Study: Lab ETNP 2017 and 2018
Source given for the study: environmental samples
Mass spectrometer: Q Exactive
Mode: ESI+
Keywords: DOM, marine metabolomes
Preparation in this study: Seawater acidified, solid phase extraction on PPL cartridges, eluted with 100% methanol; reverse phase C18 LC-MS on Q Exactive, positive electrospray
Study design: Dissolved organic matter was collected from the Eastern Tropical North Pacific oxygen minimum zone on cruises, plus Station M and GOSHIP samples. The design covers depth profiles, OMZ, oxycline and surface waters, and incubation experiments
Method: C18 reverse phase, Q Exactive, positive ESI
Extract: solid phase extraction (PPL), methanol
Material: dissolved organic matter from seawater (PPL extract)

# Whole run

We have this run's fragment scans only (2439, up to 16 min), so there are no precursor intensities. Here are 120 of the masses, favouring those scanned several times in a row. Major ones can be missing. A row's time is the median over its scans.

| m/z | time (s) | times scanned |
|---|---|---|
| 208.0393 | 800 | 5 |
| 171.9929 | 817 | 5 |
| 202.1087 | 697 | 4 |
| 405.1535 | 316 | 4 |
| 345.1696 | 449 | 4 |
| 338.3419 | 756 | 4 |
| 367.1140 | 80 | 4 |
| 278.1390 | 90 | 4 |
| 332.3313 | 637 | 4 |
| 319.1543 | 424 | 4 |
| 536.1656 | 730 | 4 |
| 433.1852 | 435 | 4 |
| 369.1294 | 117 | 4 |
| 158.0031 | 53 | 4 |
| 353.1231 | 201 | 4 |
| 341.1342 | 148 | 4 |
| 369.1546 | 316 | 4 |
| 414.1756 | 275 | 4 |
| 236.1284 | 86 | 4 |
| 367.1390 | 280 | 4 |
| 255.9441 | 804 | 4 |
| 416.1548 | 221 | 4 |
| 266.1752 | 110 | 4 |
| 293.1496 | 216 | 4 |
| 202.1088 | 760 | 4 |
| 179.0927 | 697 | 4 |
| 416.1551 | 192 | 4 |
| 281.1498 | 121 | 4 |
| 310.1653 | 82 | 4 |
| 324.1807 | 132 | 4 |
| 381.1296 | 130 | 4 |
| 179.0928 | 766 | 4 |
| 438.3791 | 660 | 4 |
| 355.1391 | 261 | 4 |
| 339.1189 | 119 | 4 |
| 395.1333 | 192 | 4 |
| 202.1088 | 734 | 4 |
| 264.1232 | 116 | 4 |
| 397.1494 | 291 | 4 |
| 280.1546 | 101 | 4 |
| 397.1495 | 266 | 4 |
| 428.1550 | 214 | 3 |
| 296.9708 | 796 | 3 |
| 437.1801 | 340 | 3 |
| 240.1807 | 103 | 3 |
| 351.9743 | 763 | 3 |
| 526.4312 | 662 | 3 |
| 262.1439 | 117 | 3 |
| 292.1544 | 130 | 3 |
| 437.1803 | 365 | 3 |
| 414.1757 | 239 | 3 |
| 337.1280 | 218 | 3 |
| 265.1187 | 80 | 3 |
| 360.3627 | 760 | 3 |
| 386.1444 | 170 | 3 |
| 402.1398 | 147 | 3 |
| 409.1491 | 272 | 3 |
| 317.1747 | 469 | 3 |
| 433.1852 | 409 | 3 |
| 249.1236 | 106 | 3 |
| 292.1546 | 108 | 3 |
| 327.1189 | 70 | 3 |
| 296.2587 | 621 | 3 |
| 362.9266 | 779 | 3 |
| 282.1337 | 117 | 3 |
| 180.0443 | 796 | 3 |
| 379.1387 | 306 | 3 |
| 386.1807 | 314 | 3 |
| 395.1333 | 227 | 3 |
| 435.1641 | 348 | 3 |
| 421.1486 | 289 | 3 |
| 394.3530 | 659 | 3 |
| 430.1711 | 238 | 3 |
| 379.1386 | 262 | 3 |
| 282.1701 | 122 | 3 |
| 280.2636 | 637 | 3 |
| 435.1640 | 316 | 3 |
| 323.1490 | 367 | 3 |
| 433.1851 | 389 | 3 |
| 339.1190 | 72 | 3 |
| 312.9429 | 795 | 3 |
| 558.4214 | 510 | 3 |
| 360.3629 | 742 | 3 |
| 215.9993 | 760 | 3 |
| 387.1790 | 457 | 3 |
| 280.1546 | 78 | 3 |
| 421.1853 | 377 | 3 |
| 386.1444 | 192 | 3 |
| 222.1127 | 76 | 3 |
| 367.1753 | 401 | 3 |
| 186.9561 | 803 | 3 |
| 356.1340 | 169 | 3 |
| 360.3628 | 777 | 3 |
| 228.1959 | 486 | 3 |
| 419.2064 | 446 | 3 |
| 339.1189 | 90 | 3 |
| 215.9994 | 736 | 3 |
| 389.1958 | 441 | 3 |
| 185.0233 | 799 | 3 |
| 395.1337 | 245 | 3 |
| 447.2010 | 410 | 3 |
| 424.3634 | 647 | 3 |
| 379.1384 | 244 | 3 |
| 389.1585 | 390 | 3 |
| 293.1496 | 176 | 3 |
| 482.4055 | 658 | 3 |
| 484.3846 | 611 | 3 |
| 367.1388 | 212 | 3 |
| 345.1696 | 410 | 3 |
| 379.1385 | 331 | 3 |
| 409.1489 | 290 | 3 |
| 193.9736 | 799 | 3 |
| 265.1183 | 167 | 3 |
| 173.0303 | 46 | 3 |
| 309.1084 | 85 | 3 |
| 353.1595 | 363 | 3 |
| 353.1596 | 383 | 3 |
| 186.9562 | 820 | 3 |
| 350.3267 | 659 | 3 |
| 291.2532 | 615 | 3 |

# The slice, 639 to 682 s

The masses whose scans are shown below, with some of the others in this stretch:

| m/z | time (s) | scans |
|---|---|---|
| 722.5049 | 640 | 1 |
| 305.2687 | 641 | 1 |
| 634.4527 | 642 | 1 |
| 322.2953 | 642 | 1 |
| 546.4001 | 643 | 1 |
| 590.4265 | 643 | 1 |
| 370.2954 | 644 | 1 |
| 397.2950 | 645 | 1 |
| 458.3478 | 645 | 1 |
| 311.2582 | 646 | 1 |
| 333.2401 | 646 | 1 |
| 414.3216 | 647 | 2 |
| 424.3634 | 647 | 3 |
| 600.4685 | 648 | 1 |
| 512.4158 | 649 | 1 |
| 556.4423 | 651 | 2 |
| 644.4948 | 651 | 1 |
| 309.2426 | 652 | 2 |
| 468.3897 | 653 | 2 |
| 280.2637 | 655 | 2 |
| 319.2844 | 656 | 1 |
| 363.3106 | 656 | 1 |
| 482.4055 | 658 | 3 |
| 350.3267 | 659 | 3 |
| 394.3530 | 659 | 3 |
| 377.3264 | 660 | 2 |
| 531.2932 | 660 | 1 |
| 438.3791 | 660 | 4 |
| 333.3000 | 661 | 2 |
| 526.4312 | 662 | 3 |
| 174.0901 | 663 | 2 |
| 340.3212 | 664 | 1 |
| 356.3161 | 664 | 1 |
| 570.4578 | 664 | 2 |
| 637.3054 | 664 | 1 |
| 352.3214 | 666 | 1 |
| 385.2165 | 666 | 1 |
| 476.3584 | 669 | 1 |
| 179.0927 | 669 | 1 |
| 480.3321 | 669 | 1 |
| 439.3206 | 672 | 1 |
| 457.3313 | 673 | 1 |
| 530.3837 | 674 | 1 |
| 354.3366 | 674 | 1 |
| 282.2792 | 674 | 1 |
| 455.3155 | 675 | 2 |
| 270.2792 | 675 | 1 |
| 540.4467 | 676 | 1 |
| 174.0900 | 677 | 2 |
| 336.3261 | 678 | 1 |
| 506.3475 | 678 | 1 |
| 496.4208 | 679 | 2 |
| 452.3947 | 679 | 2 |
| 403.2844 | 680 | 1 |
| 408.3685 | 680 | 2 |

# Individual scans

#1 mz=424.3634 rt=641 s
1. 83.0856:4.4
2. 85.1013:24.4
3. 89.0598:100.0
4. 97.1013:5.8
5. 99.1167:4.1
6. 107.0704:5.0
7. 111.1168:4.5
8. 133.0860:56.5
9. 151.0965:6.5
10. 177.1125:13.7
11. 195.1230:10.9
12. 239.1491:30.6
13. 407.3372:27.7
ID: [M+NH4]+ of C22H46O6; probably Laureth-5, CCCCCCCCCCCCOCCOCCOCCOCCOCCO or a near isomer. (p = 0.82). Likely class: Organooxygen compounds.
Peaks: 83.0856 C6H11+; 85.1013 C6H13+; 97.1013 C7H13+; 99.1167 C7H15+; 107.0704 C4H11O3+; 111.1168 C8H15+; 151.0965 C6H15O4+; 195.1230 C8H19O5+; 239.1491 C10H23O6+; 407.3372 C22H47O6+

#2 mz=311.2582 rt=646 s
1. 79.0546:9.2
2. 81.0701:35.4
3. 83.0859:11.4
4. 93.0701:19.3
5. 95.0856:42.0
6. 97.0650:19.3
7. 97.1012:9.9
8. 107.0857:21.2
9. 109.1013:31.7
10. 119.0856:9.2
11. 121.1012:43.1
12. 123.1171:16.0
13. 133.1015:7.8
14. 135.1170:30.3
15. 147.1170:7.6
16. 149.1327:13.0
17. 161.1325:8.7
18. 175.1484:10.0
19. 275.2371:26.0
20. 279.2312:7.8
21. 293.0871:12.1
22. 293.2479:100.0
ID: Level 3: related to FA 20:2, with +O -CH2 (+1.9793 Da). Ion C19H35O3+, neutral C19H34O3. Treat the relationship as a lead only.
Peaks: 79.0546 C6H7+; 81.0701 C6H9+; 83.0859 C6H11+; 93.0701 C7H9+; 95.0856 C7H11+; 97.0650 C6H9O+; 97.1012 C7H13+; 107.0857 C8H11+; 109.1013 C8H13+; 119.0856 C9H11+; 121.1012 C9H13+; 123.1171 C9H15+; 133.1015 C10H13+; 135.1170 C10H15+; 147.1170 C11H15+; 149.1327 C11H17+; 161.1325 C12H17+; 275.2371 C19H31O+; 293.2479 C19H33O2+

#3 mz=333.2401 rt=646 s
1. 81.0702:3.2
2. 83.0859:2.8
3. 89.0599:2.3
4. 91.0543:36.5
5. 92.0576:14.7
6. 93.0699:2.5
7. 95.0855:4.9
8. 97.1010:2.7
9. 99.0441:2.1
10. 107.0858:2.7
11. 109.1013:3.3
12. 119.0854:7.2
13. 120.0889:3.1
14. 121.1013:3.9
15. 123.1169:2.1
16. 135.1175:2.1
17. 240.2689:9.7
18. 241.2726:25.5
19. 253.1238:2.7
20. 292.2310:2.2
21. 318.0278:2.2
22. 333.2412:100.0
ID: Tentatively the lipid FA 19:2;O (C19H34O3, [M+Na]+). (p = 0.59).
Peaks: 81.0702 C6H9+; 83.0859 C6H11+; 91.0543 C7H7+; 93.0699 C7H9+; 95.0855 C7H11+; 97.1010 C7H13+; 99.0441 C5H7O2+; 107.0858 C8H11+; 109.1013 C8H13+; 119.0854 C9H11+; 121.1013 C9H13+; 123.1169 C9H15+; 135.1175 C10H15+; 333.2412 C19H34NaO3+ (precursor)

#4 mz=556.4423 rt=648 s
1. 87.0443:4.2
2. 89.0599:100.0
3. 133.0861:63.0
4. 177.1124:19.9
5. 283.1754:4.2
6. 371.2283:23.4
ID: [M+NH4]+ of C28H58O9; probably Octaethylene glycol monododecyl ether, CCCCCCCCCCCCOCCOCCOCCOCCOCCOCCOCCOCCO or a near isomer. (p = 0.74). Likely class: Organooxygen compounds.
Peaks: 87.0443 C4H7O2+; 89.0599 C4H9O2+; 133.0861 C6H13O3+; 177.1124 C8H17O4+; 283.1754 C12H27O7+; 371.2283 C16H35O9+

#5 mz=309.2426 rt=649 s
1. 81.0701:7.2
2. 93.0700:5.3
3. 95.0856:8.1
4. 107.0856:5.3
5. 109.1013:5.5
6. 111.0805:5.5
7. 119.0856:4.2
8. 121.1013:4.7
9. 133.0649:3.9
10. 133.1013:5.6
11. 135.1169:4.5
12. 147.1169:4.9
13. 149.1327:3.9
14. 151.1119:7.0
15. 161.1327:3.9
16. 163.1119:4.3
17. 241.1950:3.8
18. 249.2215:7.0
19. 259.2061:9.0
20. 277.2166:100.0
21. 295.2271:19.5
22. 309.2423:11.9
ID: Tentatively the lipid FA 18:3;O methyl ester (C19H32O3, [M+H]+). (p = 0.70).
Peaks: 81.0701 C6H9+; 93.0700 C7H9+; 95.0856 C7H11+; 107.0856 C8H11+; 109.1013 C8H13+; 111.0805 C7H11O+; 119.0856 C9H11+; 121.1013 C9H13+; 133.1013 C10H13+; 135.1169 C10H15+; 147.1169 C11H15+; 151.1119 C10H15O+; 163.1119 C11H15O+; 249.2215 C17H29O+; 259.2061 C18H27O+; 277.2166 C18H29O2+; 295.2271 C18H31O3+; 309.2423 C19H33O3+ (precursor)

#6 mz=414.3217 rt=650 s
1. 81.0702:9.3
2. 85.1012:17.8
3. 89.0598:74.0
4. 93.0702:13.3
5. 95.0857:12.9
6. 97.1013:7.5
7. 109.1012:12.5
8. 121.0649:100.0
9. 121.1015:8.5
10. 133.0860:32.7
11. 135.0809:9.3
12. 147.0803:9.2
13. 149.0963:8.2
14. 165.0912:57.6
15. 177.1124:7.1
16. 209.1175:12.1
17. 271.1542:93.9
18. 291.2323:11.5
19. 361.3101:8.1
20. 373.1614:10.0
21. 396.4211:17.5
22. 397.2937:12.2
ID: Likely formula C23H40O5 ([M+NH4]+, ion C23H44NO5+). (p = 0.97).
Peaks: 81.0702 C6H9+; 85.1012 C6H13+; 93.0702 C7H9+; 95.0857 C7H11+; 97.1013 C7H13+; 109.1012 C8H13+; 121.0649 C8H9O+; 121.1015 C9H13+; 135.0809 C9H11O+; 147.0803 C10H11O+; 149.0963 C10H13O+; 165.0912 C10H13O2+; 209.1175 C12H17O3+; 271.1542 C14H23O5+

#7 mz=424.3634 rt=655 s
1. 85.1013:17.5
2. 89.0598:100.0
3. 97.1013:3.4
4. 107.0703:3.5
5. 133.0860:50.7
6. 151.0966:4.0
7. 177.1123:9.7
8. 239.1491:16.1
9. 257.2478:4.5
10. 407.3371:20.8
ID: [M+NH4]+ of C22H46O6; probably Laureth-5, CCCCCCCCCCCCOCCOCCOCCOCCOCCO or a near isomer. (p = 0.82). Likely class: Organooxygen compounds.
Peaks: 85.1013 C6H13+; 151.0966 C6H15O4+; 239.1491 C10H23O6+; 407.3371 C22H47O6+

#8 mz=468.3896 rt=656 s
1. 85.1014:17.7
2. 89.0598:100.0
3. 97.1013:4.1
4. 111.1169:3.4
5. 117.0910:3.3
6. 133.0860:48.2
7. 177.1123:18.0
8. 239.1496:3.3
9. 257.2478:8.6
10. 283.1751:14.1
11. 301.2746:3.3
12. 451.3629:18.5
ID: Likely formula C24H50O7 ([M+NH4]+, ion C24H54NO7+). (p = 0.82). Likely class: Organooxygen compounds.
Peaks: 85.1014 C6H13+; 97.1013 C7H13+; 257.2478 C16H33O2+; 283.1751 C12H27O7+; 451.3629 C24H51O7+
Candidates for C24H50O7 [M+NH4]+, with the chance of each: Hexaethylene glycol monododecyl ether, CCCCCCCCCCCCOCCOCCOCCOCCOCCOCCO 0.38; CCCCCCCCCCC(C)OCCOCCOCCOCCOCCOCCO (in silico) 0.05; something else 0.57

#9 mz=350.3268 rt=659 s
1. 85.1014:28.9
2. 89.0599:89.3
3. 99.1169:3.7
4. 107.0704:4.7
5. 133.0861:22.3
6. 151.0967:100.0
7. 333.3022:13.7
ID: Tentatively 2-[2-(2-tridecoxyethoxy)ethoxy]ethanol, CCCCCCCCCCCCCOCCOCCOCCO or a related isomer (C19H40O4, [M+NH4]+). (p = 0.57). Likely class: Organooxygen compounds.
Peaks: 85.1014 C6H13+; 107.0704 C4H11O3+; 151.0967 C6H15O4+

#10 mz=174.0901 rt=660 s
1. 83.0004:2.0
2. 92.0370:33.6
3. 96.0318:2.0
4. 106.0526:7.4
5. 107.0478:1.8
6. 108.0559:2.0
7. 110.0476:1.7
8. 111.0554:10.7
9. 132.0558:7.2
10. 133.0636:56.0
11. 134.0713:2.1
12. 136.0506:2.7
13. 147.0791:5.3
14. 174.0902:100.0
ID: Small ions: 132.0558 C7H6N3+.

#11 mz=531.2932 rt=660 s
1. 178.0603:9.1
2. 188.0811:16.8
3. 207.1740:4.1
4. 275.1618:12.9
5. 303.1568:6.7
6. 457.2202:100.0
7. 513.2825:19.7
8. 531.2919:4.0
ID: Formula candidates: C28H44NaO8+, score 0.90. Top candidate: [M+Na]+ of C28H44O8. Under C28H44NaO8+: peaks explained: 513.2825 C28H42NaO7+, 457.2202 C24H34NaO7+, 303.1568 C16H24NaO4+, 275.1618 C15H24NaO3+, 207.1740 C14H23O+. Mass differences fit H2O to 513.2825.

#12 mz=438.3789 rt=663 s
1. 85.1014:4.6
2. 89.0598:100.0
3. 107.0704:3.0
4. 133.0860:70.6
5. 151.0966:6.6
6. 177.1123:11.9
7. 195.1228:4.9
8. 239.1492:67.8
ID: Likely formula C23H48O6 ([M+NH4]+, ion C23H52NO6+). (p = 0.89). Likely class: Organooxygen compounds.
Peaks: 85.1014 C6H13+; 151.0966 C6H15O4+; 195.1228 C8H19O5+; 239.1492 C10H23O6+
Candidates for C23H48O6 [M+NH4]+, with the chance of each: 2-[2-[2-[2-(2-tridecoxyethoxy)ethoxy]ethoxy]ethoxy]ethanol, CCCCCCCCCCCCCOCCOCCOCCOCCOCCO 0.20; CCCCCCCCCCCC(C)OCCOCCOCCOCCOCCO (in silico) 0.11; something else 0.69

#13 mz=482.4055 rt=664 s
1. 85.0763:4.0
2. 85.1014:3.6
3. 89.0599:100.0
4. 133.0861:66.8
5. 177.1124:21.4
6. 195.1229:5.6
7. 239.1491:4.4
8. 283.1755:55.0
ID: Likely formula C25H52O7 ([M+NH4]+, ion C25H56NO7+). (p = 0.89). Likely class: Organooxygen compounds.
Peaks: 195.1229 C8H19O5+; 239.1491 C10H23O6+; 283.1755 C12H27O7+
Candidates for C25H52O7 [M+NH4]+, with the chance of each: CCCCCCCCCCCCCOCCOCCOCCOCCOCCOCCO 0.27; CCCCCCCCCCCC(C)OCCOCCOCCOCCOCCOCCO (in silico) 0.08; something else 0.65

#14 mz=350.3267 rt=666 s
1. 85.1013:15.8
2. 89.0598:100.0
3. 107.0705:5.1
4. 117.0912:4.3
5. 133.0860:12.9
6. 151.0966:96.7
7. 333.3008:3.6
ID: Tentatively 2-[2-(2-tridecoxyethoxy)ethoxy]ethanol, CCCCCCCCCCCCCOCCOCCOCCO or a related isomer (C19H40O4, [M+NH4]+). (p = 0.55). Likely class: Organooxygen compounds.
Peaks: 85.1013 C6H13+; 107.0705 C4H11O3+; 117.0912 C6H13O2+; 151.0966 C6H15O4+

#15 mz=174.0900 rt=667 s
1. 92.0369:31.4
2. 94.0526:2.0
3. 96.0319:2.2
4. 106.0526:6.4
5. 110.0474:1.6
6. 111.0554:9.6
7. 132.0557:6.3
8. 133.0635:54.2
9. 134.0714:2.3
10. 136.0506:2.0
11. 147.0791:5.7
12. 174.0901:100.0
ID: Mass differences fit HCN to 147.0791. Small ions: 132.0557 C7H6N3+.

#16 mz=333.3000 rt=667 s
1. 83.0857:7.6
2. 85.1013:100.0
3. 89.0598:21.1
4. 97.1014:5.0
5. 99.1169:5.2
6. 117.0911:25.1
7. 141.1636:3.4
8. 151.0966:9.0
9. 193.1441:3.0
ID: Elutes with scan 9, and together they fit one molecule, C19H40O4, as [M+NH4]+ there and [M+H]+ here. The ion is then C19H41O4+.
Peaks: 83.0857 C6H11+; 85.1013 C6H13+; 97.1014 C7H13+; 99.1169 C7H15+; 117.0911 C6H13O2+; 151.0966 C6H15O4+
Candidates for C19H40O4 [M+H]+, with the chance of each: 1-[1-(1-decoxypropan-2-yloxy)propan-2-yloxy]propan-2-ol, CCCCCCCCCCOCC(C)OCC(C)OCC(C)O 0.26; 2-[2-(2-tridecoxyethoxy)ethoxy]ethanol, CCCCCCCCCCCCCOCCOCCOCCO 0.11; CC(CO)OCC(C)OCC(C)OC(C)(C)C(C)CC(C)(C)C 0.03; something else 0.60

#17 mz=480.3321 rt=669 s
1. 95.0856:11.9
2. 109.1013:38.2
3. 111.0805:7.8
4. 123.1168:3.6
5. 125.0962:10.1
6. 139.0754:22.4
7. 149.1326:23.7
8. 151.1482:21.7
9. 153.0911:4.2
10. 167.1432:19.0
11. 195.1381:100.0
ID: Best ion formula, uncertain: C27H46NO6+. (p = 0.64).
Peaks: 95.0856 C7H11+; 109.1013 C8H13+; 111.0805 C7H11O+; 125.0962 C8H13O+; 139.0754 C8H11O2+; 149.1326 C11H17+; 151.1482 C11H19+; 153.0911 C9H13O2+; 167.1432 C11H19O+; 195.1381 C12H19O2+

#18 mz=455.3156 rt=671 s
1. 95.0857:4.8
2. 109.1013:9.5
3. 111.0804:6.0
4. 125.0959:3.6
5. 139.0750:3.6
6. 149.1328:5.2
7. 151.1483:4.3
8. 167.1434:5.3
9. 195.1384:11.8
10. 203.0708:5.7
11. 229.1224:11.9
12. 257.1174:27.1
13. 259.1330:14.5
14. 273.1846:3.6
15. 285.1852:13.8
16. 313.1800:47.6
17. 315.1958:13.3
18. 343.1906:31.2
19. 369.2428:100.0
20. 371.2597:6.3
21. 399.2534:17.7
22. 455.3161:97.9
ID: Best ion formula, uncertain: C29H43O4+. (p = 0.87).
Peaks: 95.0857 C7H11+; 109.1013 C8H13+; 111.0804 C7H11O+; 149.1328 C11H17+; 151.1483 C11H19+; 167.1434 C11H19O+; 195.1384 C12H19O2+; 203.0708 C12H11O3+; 229.1224 C15H17O2+; 257.1174 C16H17O3+; 259.1330 C16H19O3+; 285.1852 C19H25O2+; 313.1800 C20H25O3+; 315.1958 C20H27O3+; 343.1906 C21H27O4+; 369.2428 C24H33O3+; 399.2534 C25H35O4+; 455.3161 C29H43O4+ (precursor)

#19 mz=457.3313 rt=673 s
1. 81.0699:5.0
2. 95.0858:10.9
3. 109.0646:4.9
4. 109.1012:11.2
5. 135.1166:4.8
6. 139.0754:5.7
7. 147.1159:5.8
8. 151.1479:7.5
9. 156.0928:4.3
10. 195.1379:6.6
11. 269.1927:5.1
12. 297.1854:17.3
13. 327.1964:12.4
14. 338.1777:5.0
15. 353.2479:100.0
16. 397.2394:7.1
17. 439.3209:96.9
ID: The ion is C29H45O4+. (p = 0.99).
Peaks: 81.0699 C6H9+; 95.0858 C7H11+; 109.0646 C7H9O+; 109.1012 C8H13+; 135.1166 C10H15+; 139.0754 C8H11O2+; 151.1479 C11H19+; 195.1379 C12H19O2+; 297.1854 C20H25O2+; 327.1964 C21H27O3+; 353.2479 C24H33O2+; 439.3209 C29H43O3+

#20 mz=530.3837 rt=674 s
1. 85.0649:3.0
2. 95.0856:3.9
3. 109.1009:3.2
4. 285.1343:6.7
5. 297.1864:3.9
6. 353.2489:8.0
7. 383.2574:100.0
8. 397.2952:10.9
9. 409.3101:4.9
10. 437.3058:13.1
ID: The ion is C32H52NO5+. (p = 1.00).
Peaks: 353.2489 C24H33O2+; 383.2574 C25H35O3+; 397.2952 C23H41O5+; 409.3101 C28H41O2+; 437.3058 C29H41O3+

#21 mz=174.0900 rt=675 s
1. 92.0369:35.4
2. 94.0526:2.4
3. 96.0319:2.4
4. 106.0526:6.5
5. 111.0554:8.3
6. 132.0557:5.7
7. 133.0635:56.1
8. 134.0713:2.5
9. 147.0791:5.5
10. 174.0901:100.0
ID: Small ions: 132.0557 C7H6N3+.

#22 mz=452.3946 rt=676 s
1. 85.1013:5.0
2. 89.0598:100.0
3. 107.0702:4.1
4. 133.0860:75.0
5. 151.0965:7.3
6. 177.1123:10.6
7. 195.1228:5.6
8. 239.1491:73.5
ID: [M+NH4]+ of C24H50O6; probably CCCCCCCCCCCCCCOCCOCCOCCOCCOCCO or a near isomer. (p = 0.75). Likely class: Organooxygen compounds.
Peaks: 85.1013 C6H13+; 107.0702 C4H11O3+; 151.0965 C6H15O4+; 195.1228 C8H19O5+; 239.1491 C10H23O6+

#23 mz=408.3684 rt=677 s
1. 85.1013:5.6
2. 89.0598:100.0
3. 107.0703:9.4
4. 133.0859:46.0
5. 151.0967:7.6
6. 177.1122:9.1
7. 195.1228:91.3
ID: Tentatively 2-[2-[2-(2-tetradecoxyethoxy)ethoxy]ethoxy]ethanol, CCCCCCCCCCCCCCOCCOCCOCCOCCO or a related isomer (C22H46O5, [M+NH4]+). (p = 0.65). Likely class: Organooxygen compounds.
Peaks: 85.1013 C6H13+; 107.0703 C4H11O3+; 151.0967 C6H15O4+; 195.1228 C8H19O5+

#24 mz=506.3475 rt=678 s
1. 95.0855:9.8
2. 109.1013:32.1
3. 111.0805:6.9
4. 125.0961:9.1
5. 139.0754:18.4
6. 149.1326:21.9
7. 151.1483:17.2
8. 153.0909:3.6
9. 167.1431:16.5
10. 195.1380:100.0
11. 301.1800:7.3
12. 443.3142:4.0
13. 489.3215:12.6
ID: Likely formula C29H44O6 ([M+NH4]+, ion C29H48NO6+). (p = 0.87).
Peaks: 95.0855 C7H11+; 109.1013 C8H13+; 111.0805 C7H11O+; 125.0961 C8H13O+; 139.0754 C8H11O2+; 149.1326 C11H17+; 151.1483 C11H19+; 167.1431 C11H19O+; 195.1380 C12H19O2+; 301.1800 C19H25O3+; 489.3215 C29H45O6+

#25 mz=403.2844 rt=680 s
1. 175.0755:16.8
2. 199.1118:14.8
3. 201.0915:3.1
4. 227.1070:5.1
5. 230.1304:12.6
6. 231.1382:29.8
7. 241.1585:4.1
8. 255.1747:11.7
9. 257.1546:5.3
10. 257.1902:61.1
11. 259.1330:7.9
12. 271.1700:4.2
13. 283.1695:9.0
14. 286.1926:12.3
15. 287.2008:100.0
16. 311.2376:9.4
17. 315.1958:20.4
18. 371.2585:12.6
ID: The ion is C25H39O4+. (p = 0.92).
Peaks: 175.0755 C11H11O2+; 199.1118 C14H15O+; 230.1304 C15H18O2+•; 231.1382 C15H19O2+; 241.1585 C17H21O+; 255.1747 C18H23O+; 257.1546 C17H21O2+; 257.1902 C18H25O+; 259.1330 C16H19O3+; 271.1700 C18H23O2+; 286.1926 C19H26O2+•; 287.2008 C19H27O2+; 311.2376 C22H31O+; 315.1958 C20H27O3+; 371.2585 C24H35O3+

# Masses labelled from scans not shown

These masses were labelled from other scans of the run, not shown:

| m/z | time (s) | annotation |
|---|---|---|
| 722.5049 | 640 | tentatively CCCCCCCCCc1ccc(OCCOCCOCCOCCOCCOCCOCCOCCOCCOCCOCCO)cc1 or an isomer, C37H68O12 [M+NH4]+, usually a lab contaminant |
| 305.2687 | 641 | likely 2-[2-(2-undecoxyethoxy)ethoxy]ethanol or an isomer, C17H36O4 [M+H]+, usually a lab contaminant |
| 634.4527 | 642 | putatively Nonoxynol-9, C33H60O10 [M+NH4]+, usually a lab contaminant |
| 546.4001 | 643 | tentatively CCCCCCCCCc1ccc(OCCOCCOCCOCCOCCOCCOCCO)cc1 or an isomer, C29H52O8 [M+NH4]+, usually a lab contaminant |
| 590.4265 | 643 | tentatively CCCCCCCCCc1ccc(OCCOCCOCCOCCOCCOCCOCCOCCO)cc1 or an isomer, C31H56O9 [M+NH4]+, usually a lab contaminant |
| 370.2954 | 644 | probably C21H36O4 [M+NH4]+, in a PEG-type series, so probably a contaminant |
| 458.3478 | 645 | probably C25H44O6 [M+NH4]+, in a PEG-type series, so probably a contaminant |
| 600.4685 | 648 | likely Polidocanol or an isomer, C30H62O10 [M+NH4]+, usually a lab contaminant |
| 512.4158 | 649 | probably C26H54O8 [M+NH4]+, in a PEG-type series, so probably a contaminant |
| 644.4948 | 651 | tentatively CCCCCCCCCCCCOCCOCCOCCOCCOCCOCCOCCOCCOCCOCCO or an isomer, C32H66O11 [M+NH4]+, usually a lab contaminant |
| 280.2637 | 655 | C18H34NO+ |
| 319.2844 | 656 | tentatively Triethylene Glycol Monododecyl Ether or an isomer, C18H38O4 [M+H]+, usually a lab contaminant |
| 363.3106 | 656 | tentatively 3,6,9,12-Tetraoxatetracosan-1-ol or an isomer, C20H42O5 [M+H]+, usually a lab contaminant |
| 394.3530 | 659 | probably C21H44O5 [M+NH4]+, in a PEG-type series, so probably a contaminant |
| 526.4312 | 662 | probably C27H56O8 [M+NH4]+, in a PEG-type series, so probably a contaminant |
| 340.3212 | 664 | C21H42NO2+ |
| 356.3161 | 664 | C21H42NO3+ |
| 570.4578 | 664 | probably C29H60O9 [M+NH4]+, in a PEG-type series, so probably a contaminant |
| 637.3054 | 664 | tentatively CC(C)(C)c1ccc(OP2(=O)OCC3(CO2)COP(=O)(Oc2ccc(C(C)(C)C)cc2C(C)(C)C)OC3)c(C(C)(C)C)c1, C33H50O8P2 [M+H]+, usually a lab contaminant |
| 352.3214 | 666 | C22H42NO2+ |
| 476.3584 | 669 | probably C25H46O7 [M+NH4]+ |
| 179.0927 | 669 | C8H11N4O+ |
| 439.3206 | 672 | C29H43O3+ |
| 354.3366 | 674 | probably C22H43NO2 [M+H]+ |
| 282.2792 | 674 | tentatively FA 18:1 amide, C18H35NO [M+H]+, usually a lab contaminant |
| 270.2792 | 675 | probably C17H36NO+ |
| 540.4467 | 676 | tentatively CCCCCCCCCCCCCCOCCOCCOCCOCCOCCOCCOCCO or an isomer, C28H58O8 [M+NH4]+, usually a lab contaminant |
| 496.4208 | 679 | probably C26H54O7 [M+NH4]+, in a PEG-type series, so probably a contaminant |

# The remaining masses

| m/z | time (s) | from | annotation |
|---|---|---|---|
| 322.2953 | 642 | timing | probably [M+NH4]+ of the molecule that gives 305.2687 (likely 2-[2-(2-undecoxyethoxy)ethoxy]ethanol or an isomer), usually a lab contaminant |
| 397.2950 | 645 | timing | probably [M+H]+ of the molecule that gives 414.3216 (C23H40O5), in a PEG-type series, so probably a contaminant |
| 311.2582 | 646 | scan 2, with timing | probably [M+H]+ of the molecule that gives 333.2401 (tentatively FA 19:2;O) |
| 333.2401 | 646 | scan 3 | tentatively FA 19:2;O, C19H34O3 [M+Na]+ |
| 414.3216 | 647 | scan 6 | probably C23H40O5 [M+NH4]+, in a PEG-type series, so probably a contaminant |
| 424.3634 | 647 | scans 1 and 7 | likely Laureth-5 or an isomer, C22H46O6 [M+NH4]+, usually a lab contaminant |
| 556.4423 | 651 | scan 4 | likely Octaethylene glycol monododecyl ether or an isomer, C28H58O9 [M+NH4]+, usually a lab contaminant |
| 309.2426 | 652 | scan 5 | tentatively FA 18:3;O methyl ester, C19H32O3 [M+H]+ |
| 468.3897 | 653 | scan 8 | probably C24H50O7 [M+NH4]+, in a PEG-type series, so probably a contaminant |
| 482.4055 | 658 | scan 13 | probably C25H52O7 [M+NH4]+, in a PEG-type series, so probably a contaminant |
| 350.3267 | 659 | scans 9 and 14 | tentatively 2-[2-(2-tridecoxyethoxy)ethoxy]ethanol or an isomer, C19H40O4 [M+NH4]+, usually a lab contaminant |
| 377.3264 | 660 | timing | probably [M+H]+ of the molecule that gives 394.3530 (C21H44O5), in a PEG-type series, so probably a contaminant |
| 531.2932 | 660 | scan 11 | unassigned |
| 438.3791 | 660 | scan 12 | probably C23H48O6 [M+NH4]+, in a PEG-type series, so probably a contaminant |
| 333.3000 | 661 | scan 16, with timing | probably [M+H]+ of the molecule that gives 350.3267 (tentatively 2-[2-(2-tridecoxyethoxy)ethoxy]ethanol or an isomer), usually a lab contaminant |
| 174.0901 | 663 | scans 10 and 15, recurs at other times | unassigned (perhaps background, or a peak's tail) |
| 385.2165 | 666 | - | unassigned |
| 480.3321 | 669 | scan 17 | tentatively C27H46NO6+ |
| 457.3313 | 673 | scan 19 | C29H45O4+ |
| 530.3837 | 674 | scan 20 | C32H52NO5+ |
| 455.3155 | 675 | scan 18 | tentatively C29H43O4+ |
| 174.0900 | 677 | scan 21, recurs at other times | unassigned (perhaps background, or a peak's tail) |
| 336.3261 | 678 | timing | probably [M+H-H2O]+ of the molecule that gives 354.3366 (C22H43NO2) |
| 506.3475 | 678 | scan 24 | probably C29H44O6 [M+NH4]+ |
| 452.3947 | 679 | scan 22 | likely CCCCCCCCCCCCCCOCCOCCOCCOCCOCCO or an isomer, C24H50O6 [M+NH4]+, usually a lab contaminant |
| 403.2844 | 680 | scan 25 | C25H39O4+ |
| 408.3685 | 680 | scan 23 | tentatively 2-[2-[2-(2-tetradecoxyethoxy)ethoxy]ethoxy]ethanol or an isomer, C22H46O5 [M+NH4]+, usually a lab contaminant |

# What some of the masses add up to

- At 641 s, 2 masses probably come from one molecule, likely 2-[2-(2-undecoxyethoxy)ethoxy]ethanol or an isomer (C17H36O4), usually a lab contaminant: 305.2687 [M+H]+ and 322.2953 [M+NH4]+.
- At 646 s, 2 masses probably come from one molecule, tentatively FA 19:2;O (C19H34O3): 333.2401 [M+Na]+ and 311.2582 [M+H]+.
- At 647 s, 2 masses probably come from one molecule, C23H40O5, in a PEG-type series, so probably a contaminant: 414.3216 [M+NH4]+ and 397.2950 [M+H]+.
- At 659 s, 2 masses probably come from one molecule, tentatively 2-[2-(2-tridecoxyethoxy)ethoxy]ethanol or an isomer (C19H40O4), usually a lab contaminant: 350.3267 [M+NH4]+ and 333.3000 [M+H]+.
- At 659 s, 2 masses probably come from one molecule, C21H44O5, in a PEG-type series, so probably a contaminant: 394.3530 [M+NH4]+ and 377.3264 [M+H]+.
- At 674 s, 2 masses probably come from one molecule, C22H43NO2: 354.3366 [M+H]+ and 336.3261 [M+H-H2O]+.